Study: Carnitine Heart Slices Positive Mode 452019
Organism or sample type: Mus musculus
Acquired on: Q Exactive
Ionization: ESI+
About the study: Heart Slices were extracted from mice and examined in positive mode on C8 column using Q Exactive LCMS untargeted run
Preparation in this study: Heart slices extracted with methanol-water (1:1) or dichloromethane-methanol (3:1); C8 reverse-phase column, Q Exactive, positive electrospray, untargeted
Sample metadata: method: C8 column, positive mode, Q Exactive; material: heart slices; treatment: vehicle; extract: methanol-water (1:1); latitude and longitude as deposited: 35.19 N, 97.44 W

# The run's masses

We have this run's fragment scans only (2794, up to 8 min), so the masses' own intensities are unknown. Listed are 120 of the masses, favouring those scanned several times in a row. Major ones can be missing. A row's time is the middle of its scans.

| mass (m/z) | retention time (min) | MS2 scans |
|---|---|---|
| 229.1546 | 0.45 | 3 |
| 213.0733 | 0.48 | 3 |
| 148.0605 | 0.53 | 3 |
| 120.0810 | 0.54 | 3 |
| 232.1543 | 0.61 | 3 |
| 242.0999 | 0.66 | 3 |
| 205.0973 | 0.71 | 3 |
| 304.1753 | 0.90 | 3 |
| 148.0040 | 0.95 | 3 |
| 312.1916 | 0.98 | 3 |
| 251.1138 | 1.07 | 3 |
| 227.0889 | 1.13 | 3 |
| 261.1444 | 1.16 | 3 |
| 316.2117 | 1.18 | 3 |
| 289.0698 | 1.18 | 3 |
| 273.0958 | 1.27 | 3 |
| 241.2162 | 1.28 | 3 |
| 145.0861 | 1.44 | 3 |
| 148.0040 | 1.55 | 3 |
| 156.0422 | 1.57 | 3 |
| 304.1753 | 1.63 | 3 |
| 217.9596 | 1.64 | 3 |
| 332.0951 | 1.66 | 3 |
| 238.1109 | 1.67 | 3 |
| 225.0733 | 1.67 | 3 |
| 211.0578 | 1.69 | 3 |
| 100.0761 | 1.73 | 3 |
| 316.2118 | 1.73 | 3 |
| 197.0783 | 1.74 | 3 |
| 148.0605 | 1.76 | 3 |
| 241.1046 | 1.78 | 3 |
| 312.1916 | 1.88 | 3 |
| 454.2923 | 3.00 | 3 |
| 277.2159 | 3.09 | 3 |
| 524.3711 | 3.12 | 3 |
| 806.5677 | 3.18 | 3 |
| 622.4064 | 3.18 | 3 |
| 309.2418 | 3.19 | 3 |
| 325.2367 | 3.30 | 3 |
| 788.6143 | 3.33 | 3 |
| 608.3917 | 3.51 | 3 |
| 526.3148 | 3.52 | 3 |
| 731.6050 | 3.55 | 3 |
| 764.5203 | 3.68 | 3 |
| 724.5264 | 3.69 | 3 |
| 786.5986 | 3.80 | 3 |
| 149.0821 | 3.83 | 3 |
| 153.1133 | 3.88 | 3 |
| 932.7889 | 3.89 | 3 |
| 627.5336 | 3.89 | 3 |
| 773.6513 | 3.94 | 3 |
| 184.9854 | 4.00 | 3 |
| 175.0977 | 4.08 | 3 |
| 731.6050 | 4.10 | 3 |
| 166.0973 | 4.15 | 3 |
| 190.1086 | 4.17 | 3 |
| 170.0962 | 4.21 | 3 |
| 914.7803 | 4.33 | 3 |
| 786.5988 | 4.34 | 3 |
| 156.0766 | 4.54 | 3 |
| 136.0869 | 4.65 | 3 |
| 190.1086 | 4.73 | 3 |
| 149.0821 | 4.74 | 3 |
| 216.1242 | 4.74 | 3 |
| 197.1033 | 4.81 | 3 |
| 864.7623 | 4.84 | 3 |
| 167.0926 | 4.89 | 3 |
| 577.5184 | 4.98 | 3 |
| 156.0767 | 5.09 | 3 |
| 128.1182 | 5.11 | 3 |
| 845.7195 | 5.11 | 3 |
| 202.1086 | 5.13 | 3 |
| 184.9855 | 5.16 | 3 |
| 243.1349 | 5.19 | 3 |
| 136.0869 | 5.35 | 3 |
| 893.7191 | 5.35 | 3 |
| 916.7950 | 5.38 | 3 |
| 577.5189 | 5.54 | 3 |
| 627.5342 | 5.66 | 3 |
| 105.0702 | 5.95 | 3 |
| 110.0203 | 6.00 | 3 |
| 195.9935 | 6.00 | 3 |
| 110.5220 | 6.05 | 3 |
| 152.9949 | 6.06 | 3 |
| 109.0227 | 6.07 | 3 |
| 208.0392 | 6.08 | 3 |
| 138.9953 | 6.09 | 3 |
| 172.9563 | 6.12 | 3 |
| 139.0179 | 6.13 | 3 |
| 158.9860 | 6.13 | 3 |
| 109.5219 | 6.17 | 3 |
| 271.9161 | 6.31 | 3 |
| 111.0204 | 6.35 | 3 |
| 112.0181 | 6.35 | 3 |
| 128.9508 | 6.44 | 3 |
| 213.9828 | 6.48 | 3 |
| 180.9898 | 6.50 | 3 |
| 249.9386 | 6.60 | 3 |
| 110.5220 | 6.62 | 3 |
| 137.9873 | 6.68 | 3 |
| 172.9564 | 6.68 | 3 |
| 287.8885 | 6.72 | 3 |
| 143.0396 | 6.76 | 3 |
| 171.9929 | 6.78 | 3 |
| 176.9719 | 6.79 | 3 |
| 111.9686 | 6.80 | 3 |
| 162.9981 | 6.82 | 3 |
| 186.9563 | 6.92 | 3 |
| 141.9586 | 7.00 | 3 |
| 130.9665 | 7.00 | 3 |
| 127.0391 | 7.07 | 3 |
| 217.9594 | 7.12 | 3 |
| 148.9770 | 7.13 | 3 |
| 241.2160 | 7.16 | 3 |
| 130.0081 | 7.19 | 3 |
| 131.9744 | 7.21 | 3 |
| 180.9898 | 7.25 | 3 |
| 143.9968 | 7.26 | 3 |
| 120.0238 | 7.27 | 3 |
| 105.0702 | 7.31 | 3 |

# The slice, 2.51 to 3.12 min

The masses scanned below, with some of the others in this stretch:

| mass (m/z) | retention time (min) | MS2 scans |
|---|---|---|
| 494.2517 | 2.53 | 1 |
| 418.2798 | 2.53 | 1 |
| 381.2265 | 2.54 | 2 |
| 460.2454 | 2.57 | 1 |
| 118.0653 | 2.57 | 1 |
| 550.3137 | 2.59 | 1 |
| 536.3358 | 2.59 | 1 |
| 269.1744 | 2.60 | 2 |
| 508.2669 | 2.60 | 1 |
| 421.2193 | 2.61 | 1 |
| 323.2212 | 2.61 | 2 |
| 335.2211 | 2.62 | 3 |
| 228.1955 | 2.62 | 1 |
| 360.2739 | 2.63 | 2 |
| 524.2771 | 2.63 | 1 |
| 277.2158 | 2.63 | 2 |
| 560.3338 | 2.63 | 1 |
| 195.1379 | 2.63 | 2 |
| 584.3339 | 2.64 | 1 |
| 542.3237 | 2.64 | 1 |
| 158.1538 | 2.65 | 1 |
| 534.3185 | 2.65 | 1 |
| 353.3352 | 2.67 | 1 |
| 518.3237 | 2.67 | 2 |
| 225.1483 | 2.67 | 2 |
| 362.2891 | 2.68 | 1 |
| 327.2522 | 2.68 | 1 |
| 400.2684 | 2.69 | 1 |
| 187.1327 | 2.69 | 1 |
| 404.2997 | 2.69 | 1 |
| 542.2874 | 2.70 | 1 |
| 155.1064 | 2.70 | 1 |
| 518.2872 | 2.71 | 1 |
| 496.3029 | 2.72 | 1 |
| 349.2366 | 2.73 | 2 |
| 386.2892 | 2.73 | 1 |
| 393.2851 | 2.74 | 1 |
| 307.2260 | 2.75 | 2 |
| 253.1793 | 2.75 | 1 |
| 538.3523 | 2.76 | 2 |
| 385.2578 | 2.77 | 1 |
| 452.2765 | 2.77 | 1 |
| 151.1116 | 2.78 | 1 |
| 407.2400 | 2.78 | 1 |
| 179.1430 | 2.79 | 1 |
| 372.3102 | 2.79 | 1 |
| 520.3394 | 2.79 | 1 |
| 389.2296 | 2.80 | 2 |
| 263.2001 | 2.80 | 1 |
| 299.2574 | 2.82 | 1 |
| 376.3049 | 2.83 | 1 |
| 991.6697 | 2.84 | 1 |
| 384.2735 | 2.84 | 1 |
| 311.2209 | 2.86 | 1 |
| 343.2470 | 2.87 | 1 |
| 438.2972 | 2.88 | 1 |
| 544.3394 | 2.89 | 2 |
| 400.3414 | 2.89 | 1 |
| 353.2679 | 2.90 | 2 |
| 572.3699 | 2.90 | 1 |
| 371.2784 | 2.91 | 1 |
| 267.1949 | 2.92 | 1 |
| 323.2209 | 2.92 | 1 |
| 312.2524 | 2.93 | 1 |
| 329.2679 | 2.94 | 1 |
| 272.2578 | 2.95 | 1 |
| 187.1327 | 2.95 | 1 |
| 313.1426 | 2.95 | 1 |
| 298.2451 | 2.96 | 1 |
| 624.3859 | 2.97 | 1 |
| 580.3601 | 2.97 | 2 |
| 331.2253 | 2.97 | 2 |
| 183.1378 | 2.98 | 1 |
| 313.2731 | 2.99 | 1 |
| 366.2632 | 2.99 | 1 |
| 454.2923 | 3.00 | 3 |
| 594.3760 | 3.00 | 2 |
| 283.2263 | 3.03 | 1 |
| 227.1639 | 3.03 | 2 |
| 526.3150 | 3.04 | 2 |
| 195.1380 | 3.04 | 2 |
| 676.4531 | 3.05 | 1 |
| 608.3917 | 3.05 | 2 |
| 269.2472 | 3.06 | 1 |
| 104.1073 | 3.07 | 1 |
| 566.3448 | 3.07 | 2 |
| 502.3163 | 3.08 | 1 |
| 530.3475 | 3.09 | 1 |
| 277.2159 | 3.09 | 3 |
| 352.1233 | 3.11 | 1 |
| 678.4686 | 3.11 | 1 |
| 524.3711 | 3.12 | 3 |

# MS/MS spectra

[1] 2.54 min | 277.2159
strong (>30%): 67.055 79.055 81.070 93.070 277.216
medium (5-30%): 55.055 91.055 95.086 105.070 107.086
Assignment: Composition C18H29O2+; not identified further.
Fragment ions: 55.055: C4H7+ | 67.055: C5H7+ | 79.055: C6H7+ | 81.070: C6H9+ | 91.055: C7H7+ | 93.070: C7H9+ | 95.086: C7H11+ | 105.070: C8H9+ | 107.086: C8H11+ | 277.216: precursor

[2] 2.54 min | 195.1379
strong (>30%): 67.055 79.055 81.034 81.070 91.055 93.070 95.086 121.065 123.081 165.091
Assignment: Composition C12H19O2+; not identified further.
Fragment ions: 67.055: C5H7+ | 79.055: C6H7+ | 81.034: C5H5O+ | 81.070: C6H9+ | 91.055: C7H7+ | 93.070: C7H9+ | 95.086: C7H11+ | 121.065: C8H9O+ (loss of C4H10O) | 123.081: C8H11O+ (loss of C4H8O) | 165.091: C10H13O2+ (loss of C2H6)

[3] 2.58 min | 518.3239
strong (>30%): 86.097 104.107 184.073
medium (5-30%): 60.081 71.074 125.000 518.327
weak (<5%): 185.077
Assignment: Fragments are those of a lysophosphatidylcholine. Mass fits LPC 18:3, C26H48NO7P, as [M+H]+.
Fragment ions: 60.081: C3H10N+ | 86.097: C5H12N+ | 104.107: C5H14NO+ | 125.000: C2H6O4P+ | 184.073: C5H15NO4P+ | 518.327: precursor

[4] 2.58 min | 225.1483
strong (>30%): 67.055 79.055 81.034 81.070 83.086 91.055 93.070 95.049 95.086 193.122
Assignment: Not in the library, but it fragments like FA 18:4;O offset by -68.0626 = -C5H8. Ion C13H21O3+, neutral C13H20O3. The link is tentative.
Fragment ions: 67.055: C5H7+ | 79.055: C6H7+ | 81.034: C5H5O+ | 81.070: C6H9+ | 83.086: C6H11+ | 91.055: C7H7+ | 93.070: C7H9+ | 95.049: C6H7O+ | 95.086: C7H11+

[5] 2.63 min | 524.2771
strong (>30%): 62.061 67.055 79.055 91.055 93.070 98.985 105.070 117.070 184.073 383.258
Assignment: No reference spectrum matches. Tentative formulas, best first: C27H43NO7P+, score 0.75. If right, neutral C27H42NO7P, [M+H]+. If C27H43NO7P+: fragments: 184.073 C5H15NO4P+, 117.070 C9H9+, 105.070 C8H9+, 98.985 H4O4P+, 93.070 C7H9+, 91.055 C7H7+, 79.055 C6H7+, 67.055 C5H7+, 62.061 C2H8NO+.

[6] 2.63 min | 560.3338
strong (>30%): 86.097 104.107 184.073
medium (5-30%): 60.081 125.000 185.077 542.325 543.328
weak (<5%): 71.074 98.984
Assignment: Ion C28H51NO8P+, likely [M+H]+ of C28H50NO8P; structure open. Class: Glycerophospholipids.
Fragment ions: 60.081: C3H10N+ | 86.097: C5H12N+ | 98.984: H4O4P+ | 104.107: C5H14NO+ | 125.000: C2H6O4P+ | 184.073: C5H15NO4P+ | 542.325: C28H49NO7P+ (loss of H2O)

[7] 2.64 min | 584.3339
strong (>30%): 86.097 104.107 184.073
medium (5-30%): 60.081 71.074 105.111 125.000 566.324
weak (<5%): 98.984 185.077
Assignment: Tentatively the lipid LPC 22:6;O (C30H50NO8P, [M+H]+).
Fragment ions: 60.081: C3H10N+ | 86.097: C5H12N+ | 98.984: H4O4P+ | 104.107: C5H14NO+ | 125.000: C2H6O4P+ | 184.073: C5H15NO4P+ | 566.324: C30H49NO7P+ (loss of H2O)

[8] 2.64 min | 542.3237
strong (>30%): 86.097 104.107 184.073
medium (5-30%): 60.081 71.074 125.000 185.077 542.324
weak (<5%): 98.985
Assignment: Elutes with scan 6, and the two masses fit one molecule, C28H50NO8P, as [M+H]+ there and [M+H-H2O]+ here. Going by this scan only: [M+H]+ of LPC 20:5, C28H48NO7P (rule-based lipid annotation).
Fragment ions: 60.081: C3H10N+ | 86.097: C5H12N+ | 98.985: H4O4P+ | 104.107: C5H14NO+ | 125.000: C2H6O4P+ | 184.073: C5H15NO4P+ | 542.324: precursor

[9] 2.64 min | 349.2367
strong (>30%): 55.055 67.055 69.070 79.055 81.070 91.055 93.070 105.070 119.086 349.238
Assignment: Composition C21H33O4+; not identified further.
Fragment ions: 55.055: C4H7+ | 67.055: C5H7+ | 69.070: C5H9+ | 79.055: C6H7+ | 81.070: C6H9+ | 91.055: C7H7+ | 93.070: C7H9+ | 105.070: C8H9+ | 119.086: C9H11+ | 349.238: precursor

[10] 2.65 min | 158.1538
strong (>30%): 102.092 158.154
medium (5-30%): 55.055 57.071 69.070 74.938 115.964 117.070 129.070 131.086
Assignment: Composition C9H20NO+; not identified further.
Fragment ions: 55.055: C4H7+ | 57.071: C4H9+ | 69.070: C5H9+ (loss of C4H11NO) | 102.092: C5H12NO+ (loss of C4H8) | 158.154: precursor

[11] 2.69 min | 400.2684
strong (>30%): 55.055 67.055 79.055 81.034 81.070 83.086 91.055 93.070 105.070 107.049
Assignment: Ion C21H38NO6+, likely [M+NH4]+ of C21H34O6; structure open.
Fragment ions: 55.055: C4H7+ | 67.055: C5H7+ | 79.055: C6H7+ | 81.034: C5H5O+ | 81.070: C6H9+ | 83.086: C6H11+ | 91.055: C7H7+ | 93.070: C7H9+ | 105.070: C8H9+ | 107.049: C7H7O+

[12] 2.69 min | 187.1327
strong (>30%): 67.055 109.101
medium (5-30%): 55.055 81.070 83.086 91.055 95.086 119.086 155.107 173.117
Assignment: Ion C10H19O3+, likely [M+H]+ of C10H18O3; structure open.
Fragment ions: 55.055: C4H7+ | 67.055: C5H7+ | 81.070: C6H9+ | 83.086: C6H11+ | 91.055: C7H7+ | 95.086: C7H11+ (loss of C3H8O3) | 109.101: C8H13+ (loss of C2H6O3) | 119.086: C9H11+ | 155.107: C9H15O2+ (loss of CH4O) | 173.117: C9H17O3+ (loss of CH2)
Ranked candidates for C10H18O3 [M+H]+: Methyl 9-oxononanoate, COC(=O)CCCCCCCC=O: 33% | something else: 67%

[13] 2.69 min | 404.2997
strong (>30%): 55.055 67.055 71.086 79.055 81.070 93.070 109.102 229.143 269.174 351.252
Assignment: Ion C21H42NO6+, likely [M+NH4]+ of C21H38O6; structure open.
Fragment ions: 55.055: C4H7+ | 67.055: C5H7+ | 71.086: C5H11+ | 79.055: C6H7+ | 81.070: C6H9+ | 93.070: C7H9+ | 109.102: C8H13+ | 229.143: C12H21O4+

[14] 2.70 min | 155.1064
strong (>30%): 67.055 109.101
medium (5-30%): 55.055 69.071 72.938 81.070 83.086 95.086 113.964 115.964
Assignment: Composition C9H15O2+; not identified further.
Fragment ions: 55.055: C4H7+ | 67.055: C5H7+ (loss of C4H8O2) | 69.071: C5H9+ (loss of C4H6O2) | 81.070: C6H9+ (loss of C3H6O2) | 83.086: C6H11+ (loss of C3H4O2) | 95.086: C7H11+ (loss of C2H4O2) | 109.101: C8H13+ (loss of CH2O2)

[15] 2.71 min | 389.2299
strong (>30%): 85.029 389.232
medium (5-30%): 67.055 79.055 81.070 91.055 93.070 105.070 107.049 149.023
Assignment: Composition C21H34NaO5+; not identified further. This ion alone may not settle the call.
Fragment ions: 67.055: C5H7+ | 79.055: C6H7+ | 81.070: C6H9+ | 85.029: C4H5O2+ | 91.055: C7H7+ | 93.070: C7H9+ | 105.070: C8H9+ | 107.049: C7H7O+ | 149.023: C8H5O3+ | 389.232: precursor

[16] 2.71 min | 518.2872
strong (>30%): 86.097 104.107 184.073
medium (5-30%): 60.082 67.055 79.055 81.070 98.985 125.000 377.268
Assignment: Composition C25H45NO8P+; not identified further. This ion alone may not settle the call.
Fragment ions: 60.082: C3H10N+ | 67.055: C5H7+ | 79.055: C6H7+ | 81.070: C6H9+ | 86.097: C5H12N+ | 98.985: H4O4P+ | 104.107: C5H14NO+ | 125.000: C2H6O4P+ | 184.073: C5H15NO4P+

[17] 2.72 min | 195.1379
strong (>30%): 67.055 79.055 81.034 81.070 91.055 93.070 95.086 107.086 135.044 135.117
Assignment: Composition C12H19O2+; not identified further.
Fragment ions: 67.055: C5H7+ | 79.055: C6H7+ | 81.034: C5H5O+ | 81.070: C6H9+ | 91.055: C7H7+ | 93.070: C7H9+ | 95.086: C7H11+ | 107.086: C8H11+ (loss of C4H8O2) | 135.117: C10H15+ (loss of C2H4O2)

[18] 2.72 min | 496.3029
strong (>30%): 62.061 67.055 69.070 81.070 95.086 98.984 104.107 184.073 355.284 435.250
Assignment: Composition C23H47NO8P+; not identified further. Class: Glycerophospholipids.
Fragment ions: 62.061: C2H8NO+ | 67.055: C5H7+ | 69.070: C5H9+ | 81.070: C6H9+ | 95.086: C7H11+ | 98.984: H4O4P+ | 104.107: C5H14NO+ | 184.073: C5H15NO4P+

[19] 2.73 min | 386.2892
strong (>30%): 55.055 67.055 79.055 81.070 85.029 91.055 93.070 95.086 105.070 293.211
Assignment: Ion C21H40NO5+, likely [M+NH4]+ of C21H36O5; structure open.
Fragment ions: 55.055: C4H7+ | 67.055: C5H7+ | 79.055: C6H7+ | 81.070: C6H9+ | 85.029: C4H5O2+ | 91.055: C7H7+ | 93.070: C7H9+ | 95.086: C7H11+ | 105.070: C8H9+ | 293.211: C18H29O3+

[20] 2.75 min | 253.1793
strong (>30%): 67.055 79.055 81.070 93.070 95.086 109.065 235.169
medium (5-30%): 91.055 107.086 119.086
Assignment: Composition C15H25O3+; not identified further.
Fragment ions: 67.055: C5H7+ | 79.055: C6H7+ | 81.070: C6H9+ | 91.055: C7H7+ | 93.070: C7H9+ | 95.086: C7H11+ | 107.086: C8H11+ | 109.065: C7H9O+ | 119.086: C9H11+ | 235.169: C15H23O2+ (loss of H2O)

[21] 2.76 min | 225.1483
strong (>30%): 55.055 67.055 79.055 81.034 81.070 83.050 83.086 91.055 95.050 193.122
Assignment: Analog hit: FA 18:4;O | [M+H]+ | delta -68.0626 | -C5H8. That gives C13H20O3 ([M+H]+). The scaffold is a hypothesis.
Fragment ions: 55.055: C4H7+ | 67.055: C5H7+ | 79.055: C6H7+ | 81.034: C5H5O+ | 81.070: C6H9+ | 83.050: C5H7O+ | 83.086: C6H11+ | 91.055: C7H7+ | 95.050: C6H7O+

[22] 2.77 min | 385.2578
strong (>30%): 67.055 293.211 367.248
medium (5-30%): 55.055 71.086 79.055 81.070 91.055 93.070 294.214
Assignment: Composition C21H37O6+; not identified further.
Fragment ions: 55.055: C4H7+ | 67.055: C5H7+ | 71.086: C5H11+ | 79.055: C6H7+ | 81.070: C6H9+ | 91.055: C7H7+ | 93.070: C7H9+ | 293.211: C18H29O3+ (loss of C3H8O3) | 367.248: C21H35O5+ (loss of H2O)

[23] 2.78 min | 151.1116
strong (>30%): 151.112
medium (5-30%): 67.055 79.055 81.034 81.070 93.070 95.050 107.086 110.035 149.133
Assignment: Composition C10H15O+; not identified further.
Fragment ions: 67.055: C5H7+ (loss of C5H8O) | 79.055: C6H7+ (loss of C4H8O) | 81.034: C5H5O+ (loss of C5H10) | 81.070: C6H9+ (loss of C4H6O) | 93.070: C7H9+ (loss of C3H6O) | 95.050: C6H7O+ (loss of C4H8) | 107.086: C8H11+ (loss of C2H4O) | 151.112: precursor

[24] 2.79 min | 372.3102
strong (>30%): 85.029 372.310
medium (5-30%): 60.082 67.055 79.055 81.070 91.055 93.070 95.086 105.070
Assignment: Composition C21H42NO4+; not identified further. Class: Fatty Acyls.
Fragment ions: 60.082: C3H10N+ | 67.055: C5H7+ | 79.055: C6H7+ | 81.070: C6H9+ | 85.029: C4H5O2+ | 91.055: C7H7+ | 93.070: C7H9+ | 95.086: C7H11+ | 105.070: C8H9+ | 372.310: precursor

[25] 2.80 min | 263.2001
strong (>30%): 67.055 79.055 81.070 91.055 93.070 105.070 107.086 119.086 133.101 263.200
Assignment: Composition C17H27O2+; not identified further.
Fragment ions: 67.055: C5H7+ | 79.055: C6H7+ | 81.070: C6H9+ | 91.055: C7H7+ | 93.070: C7H9+ | 105.070: C8H9+ | 107.086: C8H11+ | 119.086: C9H11+ | 133.101: C10H13+ | 263.200: precursor

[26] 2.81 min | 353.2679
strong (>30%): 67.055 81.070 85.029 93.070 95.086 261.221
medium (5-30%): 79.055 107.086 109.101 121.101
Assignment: Composition C21H37O4+; not identified further.
Fragment ions: 67.055: C5H7+ | 79.055: C6H7+ | 81.070: C6H9+ | 85.029: C4H5O2+ | 93.070: C7H9+ | 95.086: C7H11+ | 107.086: C8H11+ | 109.101: C8H13+ | 121.101: C9H13+ | 261.221: C18H29O+ (loss of C3H8O3)

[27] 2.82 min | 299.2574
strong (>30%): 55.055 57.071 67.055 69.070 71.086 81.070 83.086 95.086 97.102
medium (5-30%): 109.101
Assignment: Composition C18H35O3+; not identified further. Class: Fatty Acyls.
Fragment ions: 55.055: C4H7+ | 57.071: C4H9+ | 67.055: C5H7+ | 69.070: C5H9+ | 71.086: C5H11+ | 81.070: C6H9+ | 83.086: C6H11+ | 95.086: C7H11+ | 97.102: C7H13+ | 109.101: C8H13+

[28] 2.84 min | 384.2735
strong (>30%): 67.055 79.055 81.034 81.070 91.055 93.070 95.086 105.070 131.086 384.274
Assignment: Composition C21H38NO5+; not identified further.
Fragment ions: 67.055: C5H7+ | 79.055: C6H7+ | 81.034: C5H5O+ | 81.070: C6H9+ | 91.055: C7H7+ | 93.070: C7H9+ | 95.086: C7H11+ | 105.070: C8H9+ | 131.086: C10H11+ | 384.274: precursor

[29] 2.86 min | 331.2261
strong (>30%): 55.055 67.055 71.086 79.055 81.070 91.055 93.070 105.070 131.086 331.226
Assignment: Composition C21H31O3+; not identified further.
Fragment ions: 55.055: C4H7+ | 67.055: C5H7+ | 71.086: C5H11+ | 79.055: C6H7+ | 81.070: C6H9+ | 91.055: C7H7+ | 93.070: C7H9+ | 105.070: C8H9+ | 131.086: C10H11+ | 331.226: precursor

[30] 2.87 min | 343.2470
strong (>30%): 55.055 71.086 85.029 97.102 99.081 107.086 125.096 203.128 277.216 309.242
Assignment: Ion C19H35O5+, likely [M+H]+ of C19H34O5; structure open.
Fragment ions: 55.055: C4H7+ | 71.086: C5H11+ | 85.029: C4H5O2+ | 97.102: C7H13+ | 99.081: C6H11O+ | 107.086: C8H11+ | 125.096: C8H13O+ | 203.128: C10H19O4+ | 277.216: C18H29O2+

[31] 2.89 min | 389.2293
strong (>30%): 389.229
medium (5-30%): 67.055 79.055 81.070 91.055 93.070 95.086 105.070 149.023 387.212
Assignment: Ion C21H34NaO5+, likely [M+Na]+ of C21H34O5; structure open.
Fragment ions: 67.055: C5H7+ | 79.055: C6H7+ | 81.070: C6H9+ | 91.055: C7H7+ | 93.070: C7H9+ | 95.086: C7H11+ | 105.070: C8H9+ | 149.023: C8H5O3+ | 389.229: precursor

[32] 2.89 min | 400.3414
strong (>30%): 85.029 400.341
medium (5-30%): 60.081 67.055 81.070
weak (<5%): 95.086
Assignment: Lipid: CAR 16:0 (C23H45NO4, [M+H]+).
Fragment ions: 60.081: C3H10N+ | 67.055: C5H7+ | 81.070: C6H9+ | 85.029: C4H5O2+ | 95.086: C7H11+ | 400.341: precursor

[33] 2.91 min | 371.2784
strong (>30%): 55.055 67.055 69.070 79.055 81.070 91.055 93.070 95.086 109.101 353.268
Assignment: Composition C21H39O5+; not identified further.
Fragment ions: 55.055: C4H7+ | 67.055: C5H7+ | 69.070: C5H9+ | 79.055: C6H7+ | 81.070: C6H9+ | 91.055: C7H7+ | 93.070: C7H9+ | 95.086: C7H11+ | 109.101: C8H13+

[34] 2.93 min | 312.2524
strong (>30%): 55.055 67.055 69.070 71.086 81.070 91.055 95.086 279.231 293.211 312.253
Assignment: Ion C18H34NO3+, likely [M+NH4]+ of C18H30O3; structure open.
Fragment ions: 55.055: C4H7+ | 67.055: C5H7+ | 69.070: C5H9+ | 71.086: C5H11+ | 81.070: C6H9+ | 91.055: C7H7+ | 95.086: C7H11+ | 312.253: precursor

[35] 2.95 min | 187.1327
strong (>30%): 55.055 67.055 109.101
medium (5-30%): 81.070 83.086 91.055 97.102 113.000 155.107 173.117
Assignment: Ion C10H19O3+, likely [M+H]+ of C10H18O3; structure open.
Fragment ions: 55.055: C4H7+ | 67.055: C5H7+ | 81.070: C6H9+ | 83.086: C6H11+ | 91.055: C7H7+ | 97.102: C7H13+ (loss of C3H6O3) | 109.101: C8H13+ (loss of C2H6O3) | 155.107: C9H15O2+ (loss of CH4O) | 173.117: C9H17O3+ (loss of CH2)
Ranked candidates for C10H18O3 [M+H]+: Methyl 9-oxononanoate, COC(=O)CCCCCCCC=O: 33% | something else: 67%

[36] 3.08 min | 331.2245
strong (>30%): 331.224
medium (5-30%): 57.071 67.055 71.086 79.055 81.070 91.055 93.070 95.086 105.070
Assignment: Ion formula probably C19H32NaO3+.
Fragment ions: 57.071: C4H9+ | 67.055: C5H7+ | 71.086: C5H11+ | 79.055: C6H7+ | 81.070: C6H9+ | 91.055: C7H7+ | 93.070: C7H9+ | 95.086: C7H11+ | 105.070: C8H9+ | 331.224: precursor

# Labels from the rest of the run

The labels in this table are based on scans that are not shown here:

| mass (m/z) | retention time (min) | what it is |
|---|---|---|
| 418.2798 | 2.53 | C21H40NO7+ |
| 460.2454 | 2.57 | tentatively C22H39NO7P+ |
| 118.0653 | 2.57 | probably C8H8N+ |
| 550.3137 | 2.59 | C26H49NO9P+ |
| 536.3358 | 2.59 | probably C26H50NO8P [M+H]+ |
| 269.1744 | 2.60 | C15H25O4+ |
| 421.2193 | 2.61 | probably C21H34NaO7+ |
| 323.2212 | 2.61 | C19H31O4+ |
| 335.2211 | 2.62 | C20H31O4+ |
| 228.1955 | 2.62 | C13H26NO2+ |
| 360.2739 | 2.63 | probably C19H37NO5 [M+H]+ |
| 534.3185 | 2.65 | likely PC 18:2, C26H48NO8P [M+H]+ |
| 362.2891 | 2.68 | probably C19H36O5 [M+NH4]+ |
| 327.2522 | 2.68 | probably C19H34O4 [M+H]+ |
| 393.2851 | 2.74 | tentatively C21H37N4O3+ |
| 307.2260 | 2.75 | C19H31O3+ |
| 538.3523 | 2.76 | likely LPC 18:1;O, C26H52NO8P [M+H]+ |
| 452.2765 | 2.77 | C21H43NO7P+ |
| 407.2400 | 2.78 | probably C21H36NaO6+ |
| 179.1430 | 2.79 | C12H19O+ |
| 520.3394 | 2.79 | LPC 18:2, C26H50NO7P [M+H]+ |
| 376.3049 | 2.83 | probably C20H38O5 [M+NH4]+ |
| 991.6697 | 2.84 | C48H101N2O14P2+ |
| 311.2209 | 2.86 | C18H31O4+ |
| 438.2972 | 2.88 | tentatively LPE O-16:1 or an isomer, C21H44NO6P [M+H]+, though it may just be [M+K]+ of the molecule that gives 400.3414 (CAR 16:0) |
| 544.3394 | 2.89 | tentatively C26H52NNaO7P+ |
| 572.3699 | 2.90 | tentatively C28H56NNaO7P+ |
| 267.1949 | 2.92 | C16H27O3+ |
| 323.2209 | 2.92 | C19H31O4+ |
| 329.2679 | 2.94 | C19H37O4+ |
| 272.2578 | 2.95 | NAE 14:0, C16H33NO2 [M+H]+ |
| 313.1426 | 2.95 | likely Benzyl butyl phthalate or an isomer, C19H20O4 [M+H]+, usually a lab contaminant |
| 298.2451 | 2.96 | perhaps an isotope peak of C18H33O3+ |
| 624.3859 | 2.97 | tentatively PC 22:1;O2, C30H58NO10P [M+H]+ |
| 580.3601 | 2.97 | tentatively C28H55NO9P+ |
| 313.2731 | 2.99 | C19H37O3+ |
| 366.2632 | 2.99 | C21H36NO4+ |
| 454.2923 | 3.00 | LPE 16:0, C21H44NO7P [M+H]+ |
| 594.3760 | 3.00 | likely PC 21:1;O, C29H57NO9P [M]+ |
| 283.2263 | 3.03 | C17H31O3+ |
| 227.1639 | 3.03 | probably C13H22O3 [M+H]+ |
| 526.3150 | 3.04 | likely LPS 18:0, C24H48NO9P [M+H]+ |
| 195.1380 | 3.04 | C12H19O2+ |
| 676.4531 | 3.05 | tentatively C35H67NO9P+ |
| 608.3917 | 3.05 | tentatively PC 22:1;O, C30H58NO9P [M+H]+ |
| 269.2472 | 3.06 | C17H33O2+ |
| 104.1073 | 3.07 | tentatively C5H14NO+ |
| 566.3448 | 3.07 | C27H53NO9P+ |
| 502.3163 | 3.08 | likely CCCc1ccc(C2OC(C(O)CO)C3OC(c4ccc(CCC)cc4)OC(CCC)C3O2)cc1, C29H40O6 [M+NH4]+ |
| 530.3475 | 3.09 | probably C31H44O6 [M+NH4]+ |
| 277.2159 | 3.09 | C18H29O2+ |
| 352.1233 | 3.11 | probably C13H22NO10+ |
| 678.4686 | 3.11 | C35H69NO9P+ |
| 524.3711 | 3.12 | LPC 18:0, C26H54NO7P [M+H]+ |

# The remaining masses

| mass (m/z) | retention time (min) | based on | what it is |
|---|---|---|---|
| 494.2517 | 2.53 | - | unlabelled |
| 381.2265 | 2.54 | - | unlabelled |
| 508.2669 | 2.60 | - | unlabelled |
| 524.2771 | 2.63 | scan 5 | unlabelled |
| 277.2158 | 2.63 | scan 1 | C18H29O2+ |
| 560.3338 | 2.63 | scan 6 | probably C28H50NO8P [M+H]+ |
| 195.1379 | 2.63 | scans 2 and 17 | C12H19O2+ |
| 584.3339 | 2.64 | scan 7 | tentatively LPC 22:6;O, C30H50NO8P [M+H]+ |
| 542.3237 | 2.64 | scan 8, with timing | LPC 20:5, C28H48NO7P [M+H]+, though it may just be [M+H-H2O]+ of the molecule that gives 560.3338 (C28H50NO8P) |
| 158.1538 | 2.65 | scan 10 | C9H20NO+ |
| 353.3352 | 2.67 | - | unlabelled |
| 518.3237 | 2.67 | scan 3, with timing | LPC 18:3, C26H48NO7P [M+H]+, though it may just be [M+H-H2O]+ of the molecule that gives 536.3358 (C26H50NO8P) |
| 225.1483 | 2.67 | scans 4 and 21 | probably C13H20O3 [M+H]+ |
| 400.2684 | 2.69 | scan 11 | probably C21H34O6 [M+NH4]+ |
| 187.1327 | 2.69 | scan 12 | probably C10H18O3 [M+H]+ |
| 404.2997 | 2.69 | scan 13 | probably C21H38O6 [M+NH4]+ |
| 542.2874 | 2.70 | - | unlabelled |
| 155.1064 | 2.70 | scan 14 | C9H15O2+ |
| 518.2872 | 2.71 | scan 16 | probably C25H45NO8P+ |
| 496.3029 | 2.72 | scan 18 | C23H47NO8P+ |
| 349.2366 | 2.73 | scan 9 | C21H33O4+ |
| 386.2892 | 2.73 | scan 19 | probably C21H36O5 [M+NH4]+ |
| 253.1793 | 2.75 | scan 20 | C15H25O3+ |
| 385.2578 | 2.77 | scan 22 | C21H37O6+ |
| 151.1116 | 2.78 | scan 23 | C10H15O+ |
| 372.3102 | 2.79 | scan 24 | C21H42NO4+ |
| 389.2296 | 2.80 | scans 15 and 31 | probably C21H34O5 [M+Na]+ |
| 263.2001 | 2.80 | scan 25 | C17H27O2+ |
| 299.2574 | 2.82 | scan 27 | C18H35O3+ |
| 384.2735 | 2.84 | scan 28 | C21H38NO5+ |
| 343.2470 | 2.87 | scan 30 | probably C19H34O5 [M+H]+ |
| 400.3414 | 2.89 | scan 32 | CAR 16:0, C23H45NO4 [M+H]+ |
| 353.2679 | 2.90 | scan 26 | C21H37O4+ |
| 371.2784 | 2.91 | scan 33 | C21H39O5+ |
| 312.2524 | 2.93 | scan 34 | probably C18H30O3 [M+NH4]+ |
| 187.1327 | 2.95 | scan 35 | probably C10H18O3 [M+H]+ |
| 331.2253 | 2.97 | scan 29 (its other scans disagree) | C21H31O3+ |
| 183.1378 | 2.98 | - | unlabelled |